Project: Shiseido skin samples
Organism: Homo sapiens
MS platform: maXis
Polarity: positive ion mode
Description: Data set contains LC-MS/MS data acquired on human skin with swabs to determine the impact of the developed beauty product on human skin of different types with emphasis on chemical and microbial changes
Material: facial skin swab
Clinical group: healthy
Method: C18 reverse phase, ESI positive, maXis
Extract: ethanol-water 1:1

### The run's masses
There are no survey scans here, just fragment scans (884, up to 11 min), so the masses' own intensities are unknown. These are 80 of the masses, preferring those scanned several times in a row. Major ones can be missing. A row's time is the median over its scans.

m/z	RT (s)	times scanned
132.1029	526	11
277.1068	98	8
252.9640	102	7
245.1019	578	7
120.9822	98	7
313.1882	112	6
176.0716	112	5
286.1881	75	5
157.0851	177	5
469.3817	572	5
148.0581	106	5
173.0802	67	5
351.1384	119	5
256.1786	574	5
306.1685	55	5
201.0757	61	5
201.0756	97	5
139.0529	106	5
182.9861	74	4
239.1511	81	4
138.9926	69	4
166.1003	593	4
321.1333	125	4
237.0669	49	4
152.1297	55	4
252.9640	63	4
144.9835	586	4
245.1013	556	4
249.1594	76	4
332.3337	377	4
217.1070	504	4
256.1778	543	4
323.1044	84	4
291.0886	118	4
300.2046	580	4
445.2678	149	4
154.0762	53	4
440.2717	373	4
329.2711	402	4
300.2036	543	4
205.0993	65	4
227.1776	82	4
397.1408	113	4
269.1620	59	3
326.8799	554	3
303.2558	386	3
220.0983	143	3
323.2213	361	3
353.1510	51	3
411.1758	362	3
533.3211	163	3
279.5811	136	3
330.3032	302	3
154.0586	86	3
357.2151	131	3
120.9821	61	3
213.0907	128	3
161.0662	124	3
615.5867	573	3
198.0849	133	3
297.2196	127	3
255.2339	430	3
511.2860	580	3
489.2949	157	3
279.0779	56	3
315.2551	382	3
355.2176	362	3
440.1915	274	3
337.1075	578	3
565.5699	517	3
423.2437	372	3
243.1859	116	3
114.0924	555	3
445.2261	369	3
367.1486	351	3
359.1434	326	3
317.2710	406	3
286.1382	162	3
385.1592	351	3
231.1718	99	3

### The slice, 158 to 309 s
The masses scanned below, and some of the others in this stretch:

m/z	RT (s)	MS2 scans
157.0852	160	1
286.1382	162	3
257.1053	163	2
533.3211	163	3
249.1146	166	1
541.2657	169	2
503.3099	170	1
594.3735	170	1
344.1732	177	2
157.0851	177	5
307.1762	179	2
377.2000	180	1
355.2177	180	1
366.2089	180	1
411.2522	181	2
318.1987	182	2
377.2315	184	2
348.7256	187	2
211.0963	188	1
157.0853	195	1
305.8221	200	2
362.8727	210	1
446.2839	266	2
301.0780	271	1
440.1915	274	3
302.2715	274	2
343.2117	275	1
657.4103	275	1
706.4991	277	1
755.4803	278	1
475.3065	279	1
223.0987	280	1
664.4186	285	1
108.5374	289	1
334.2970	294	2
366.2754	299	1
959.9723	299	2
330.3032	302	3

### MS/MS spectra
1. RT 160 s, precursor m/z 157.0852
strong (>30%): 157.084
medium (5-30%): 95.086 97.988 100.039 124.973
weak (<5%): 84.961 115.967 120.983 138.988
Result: Best ion formula, uncertain: C8H13O3+. A better scan would help confirm this.

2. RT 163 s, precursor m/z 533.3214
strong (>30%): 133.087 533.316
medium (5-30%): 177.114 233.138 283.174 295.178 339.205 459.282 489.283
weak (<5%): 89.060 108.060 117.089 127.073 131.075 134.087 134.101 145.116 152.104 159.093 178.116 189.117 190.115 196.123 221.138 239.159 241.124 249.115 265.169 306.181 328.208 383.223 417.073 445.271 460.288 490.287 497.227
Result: C23H49O13+; most likely C23H48O13 as [M+H]+. No structure assigned. A better scan would help confirm this. Estimated probability 0.75.
Annotated peaks:
- 89.060: C4H9O2+
- 133.087: C6H13O3+
- 177.114: C8H17O4+
- 221.138: C10H21O5+
- 233.138: C11H21O5+
- 241.124: C16H17O2+
- 249.115: C14H17O4+
- 283.174: C12H27O7+
- 295.178: C13H27O7+
- 339.205: C15H31O8+ (C8H18O5 lost)
- 459.282: C20H43O11+ (C3H6O2 lost)
- 533.316: precursor

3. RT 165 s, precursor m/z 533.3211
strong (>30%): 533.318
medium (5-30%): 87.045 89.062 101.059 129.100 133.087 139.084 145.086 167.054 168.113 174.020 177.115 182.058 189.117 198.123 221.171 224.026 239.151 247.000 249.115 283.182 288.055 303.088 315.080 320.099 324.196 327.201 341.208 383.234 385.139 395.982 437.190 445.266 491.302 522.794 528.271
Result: Best ion formula, uncertain: C23H49O13+. A better scan would help confirm this.

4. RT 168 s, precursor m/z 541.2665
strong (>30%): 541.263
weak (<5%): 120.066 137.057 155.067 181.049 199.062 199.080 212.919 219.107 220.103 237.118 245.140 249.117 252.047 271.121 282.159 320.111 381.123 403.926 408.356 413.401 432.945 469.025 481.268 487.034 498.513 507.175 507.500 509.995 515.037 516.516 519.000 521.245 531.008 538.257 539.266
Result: Best ion formula, uncertain: C22H46KO12+. This ion alone may not settle the call.

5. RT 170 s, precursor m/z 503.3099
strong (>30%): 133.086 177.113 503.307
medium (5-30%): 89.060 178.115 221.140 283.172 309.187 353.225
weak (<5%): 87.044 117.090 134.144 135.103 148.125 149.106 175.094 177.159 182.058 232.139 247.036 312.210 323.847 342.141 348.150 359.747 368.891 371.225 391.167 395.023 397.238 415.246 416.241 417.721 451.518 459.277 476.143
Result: Likely undecaethylene glycol, OCCOCCOCCOCCOCCOCCOCCOCCOCCOCCOCCO (C22H46O12, [M+H]+). Estimated probability 0.85. Class: Organooxygen compounds.
Possible structures for C22H46O12 [M+H]+ (probability):
- undecaethylene glycol, OCCOCCOCCOCCOCCOCCOCCOCCOCCOCCOCCO: 0.85
- not listed: 0.15
Annotated peaks:
- 87.044: C4H7O2+
- 89.060: C4H9O2+ from *CCOCCO
- 117.090: C6H13O2+
- 133.086: C6H13O3+ from *CCOCCOCCO
- 135.103: C6H15O3+ from *CCOCCOCCO
- 177.113: C8H17O4+ from *CCOCCOCCOCCO
- 221.140: C10H21O5+ from *CCOCCOCCOCCOCCO
- 371.225: C16H35O9+ from *OCCOCCOCCOCCOCCOCCOCCOCCO
- 459.277: C20H43O11+ (C2H4O lost)
- 503.307: precursor

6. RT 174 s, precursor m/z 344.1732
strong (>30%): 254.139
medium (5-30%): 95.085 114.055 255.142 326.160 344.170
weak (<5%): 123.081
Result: Candidate ion formulas, none certain: C16H26NO7+, score 0.61. Under C16H26NO7+: peaks explained: 326.160 C16H24NO6+, 254.139 C13H20NO4+, 114.055 C5H8NO2+, 95.085 C7H11+. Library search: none.

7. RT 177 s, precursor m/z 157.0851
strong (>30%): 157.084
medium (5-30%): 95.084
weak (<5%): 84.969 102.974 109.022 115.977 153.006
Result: Best ion formula, uncertain: C8H13O3+. A better scan would help confirm this.

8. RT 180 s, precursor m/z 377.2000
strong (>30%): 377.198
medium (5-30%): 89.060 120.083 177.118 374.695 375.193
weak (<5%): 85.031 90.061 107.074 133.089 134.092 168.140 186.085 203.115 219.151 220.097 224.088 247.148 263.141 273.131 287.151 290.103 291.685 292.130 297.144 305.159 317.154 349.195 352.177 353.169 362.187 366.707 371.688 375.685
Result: Fragments with one fitting formula: 168.140 C10H18NO+, 89.060 C4H9O2+. Possible markers: 89.060 (polyethylene glycol unit). No formula scored well. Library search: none.

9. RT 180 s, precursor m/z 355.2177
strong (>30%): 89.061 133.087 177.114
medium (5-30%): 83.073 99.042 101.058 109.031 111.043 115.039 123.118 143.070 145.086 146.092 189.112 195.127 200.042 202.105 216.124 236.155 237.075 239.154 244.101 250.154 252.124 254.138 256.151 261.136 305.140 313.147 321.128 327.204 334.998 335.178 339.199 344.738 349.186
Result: Fragments with one fitting formula: 123.118 C9H15+, 89.061 C4H9O2+. Possible markers: 89.061 (polyethylene glycol unit). No formula scored well. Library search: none.

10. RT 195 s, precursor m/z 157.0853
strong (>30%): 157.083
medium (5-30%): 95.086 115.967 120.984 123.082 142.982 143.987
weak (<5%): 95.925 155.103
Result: Likely inorganic or metal-containing ion. A better scan would help confirm this. Estimated probability 0.65.

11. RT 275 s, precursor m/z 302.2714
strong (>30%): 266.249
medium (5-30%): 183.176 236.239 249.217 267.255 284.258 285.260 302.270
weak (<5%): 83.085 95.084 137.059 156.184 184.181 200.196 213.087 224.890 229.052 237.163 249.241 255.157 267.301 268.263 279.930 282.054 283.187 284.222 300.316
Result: A weak lead: SPB 17:1;O3, C17H35NO3, [M+H]+. Estimated probability 0.64.
Annotated peaks:
- 183.176: C12H23O+ (C5H13NO2 lost)
- 236.239: C16H30N+
- 266.249: C17H32NO+ (2 H2O lost)
- 284.258: C17H34NO2+ (H2O lost)
- 302.270: precursor

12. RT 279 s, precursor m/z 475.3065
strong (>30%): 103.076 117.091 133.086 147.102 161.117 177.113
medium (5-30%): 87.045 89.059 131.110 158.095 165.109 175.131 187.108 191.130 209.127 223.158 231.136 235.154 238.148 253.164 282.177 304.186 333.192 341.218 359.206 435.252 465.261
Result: Fragments with one fitting formula: 89.059 C4H9O2+, 87.045 C4H7O2+. Possible markers: 89.059 (polyethylene glycol unit). No formula scored well. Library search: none.

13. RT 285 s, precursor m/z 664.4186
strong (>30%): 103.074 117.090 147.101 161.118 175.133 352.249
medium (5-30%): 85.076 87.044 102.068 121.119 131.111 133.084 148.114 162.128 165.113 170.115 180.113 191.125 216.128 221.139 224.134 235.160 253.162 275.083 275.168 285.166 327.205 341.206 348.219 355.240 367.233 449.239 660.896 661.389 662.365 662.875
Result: Fragments with one fitting formula: 87.044 C4H7O2+, 85.076 C4H9N2+. No formula scored well. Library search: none.

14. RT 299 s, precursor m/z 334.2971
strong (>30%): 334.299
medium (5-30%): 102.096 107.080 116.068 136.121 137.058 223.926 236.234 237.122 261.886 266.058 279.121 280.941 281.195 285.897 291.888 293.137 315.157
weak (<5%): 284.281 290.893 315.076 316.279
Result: Best ion formula, uncertain: C18H40NO4+. A better scan would help confirm this.

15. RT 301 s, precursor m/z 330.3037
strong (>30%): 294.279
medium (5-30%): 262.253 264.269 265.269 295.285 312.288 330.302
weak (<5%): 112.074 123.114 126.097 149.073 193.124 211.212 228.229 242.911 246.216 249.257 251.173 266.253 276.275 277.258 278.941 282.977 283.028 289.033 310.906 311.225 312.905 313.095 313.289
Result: Best ion formula, uncertain: C19H40NO3+. Estimated probability 0.55.
Annotated peaks:
- 262.253: C18H32N+
- 264.269: C18H34N+
- 294.279: C19H36NO+ (2 H2O lost)
- 312.288: C19H38NO2+ (H2O lost)
- 330.302: precursor

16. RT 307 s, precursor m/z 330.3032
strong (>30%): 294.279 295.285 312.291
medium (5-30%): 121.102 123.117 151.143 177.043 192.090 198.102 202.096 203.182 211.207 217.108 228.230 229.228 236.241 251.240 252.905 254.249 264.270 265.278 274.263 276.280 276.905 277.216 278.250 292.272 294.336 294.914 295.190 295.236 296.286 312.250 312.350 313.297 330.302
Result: Best ion formula, uncertain: C19H40NO3+. Estimated probability 0.55.
Annotated peaks:
- 121.102: C9H13+
- 123.117: C9H15+
- 211.207: C14H27O+ (C5H13NO2 lost)
- 228.230: C14H30NO+ (C5H10O2 lost)
- 251.240: C17H31O+
- 254.249: C16H32NO+ (C3H8O2 lost)
- 264.270: C18H34N+
- 278.250: C18H32NO+
- 294.279: C19H36NO+ (2 H2O lost)
- 312.291: C19H38NO2+ (H2O lost)
- 330.302: precursor

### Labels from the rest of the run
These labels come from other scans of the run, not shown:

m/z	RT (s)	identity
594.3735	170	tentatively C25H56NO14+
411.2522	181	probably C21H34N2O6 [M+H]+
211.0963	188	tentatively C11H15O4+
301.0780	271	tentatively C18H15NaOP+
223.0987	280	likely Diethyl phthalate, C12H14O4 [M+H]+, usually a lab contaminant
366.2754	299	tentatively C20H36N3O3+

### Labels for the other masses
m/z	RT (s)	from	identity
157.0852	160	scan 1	tentatively C8H13O3+
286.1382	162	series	likely an ethoxylated polymer, in a series with steps of C2H4O
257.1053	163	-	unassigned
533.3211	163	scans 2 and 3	probably C23H48O13 [M+H]+, in a PEG-type series, so probably a contaminant
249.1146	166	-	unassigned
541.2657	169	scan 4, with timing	probably [M+K]+ of the molecule that gives 503.3099 (likely undecaethylene glycol), usually a lab contaminant
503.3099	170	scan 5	likely undecaethylene glycol, C22H46O12 [M+H]+, usually a lab contaminant
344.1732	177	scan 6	unassigned
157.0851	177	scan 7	tentatively C8H13O3+
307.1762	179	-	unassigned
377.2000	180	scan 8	unassigned
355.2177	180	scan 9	unassigned
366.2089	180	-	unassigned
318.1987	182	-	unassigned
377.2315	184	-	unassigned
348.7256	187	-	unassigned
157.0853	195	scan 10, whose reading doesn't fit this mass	unassigned
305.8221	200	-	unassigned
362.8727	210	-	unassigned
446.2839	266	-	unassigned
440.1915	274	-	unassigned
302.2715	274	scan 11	tentatively SPB 17:1;O3, C17H35NO3 [M+H]+
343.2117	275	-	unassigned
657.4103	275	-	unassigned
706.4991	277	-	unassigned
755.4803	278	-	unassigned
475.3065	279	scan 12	unassigned
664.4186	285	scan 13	unassigned
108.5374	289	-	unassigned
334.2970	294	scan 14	tentatively C18H40NO4+
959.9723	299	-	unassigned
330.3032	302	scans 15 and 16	tentatively C19H40NO3+

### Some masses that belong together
- At 170 s, 2 masses probably come from one molecule, likely undecaethylene glycol (C22H46O12), usually a lab contaminant: 503.3099 [M+H]+ and 541.2657 [M+K]+.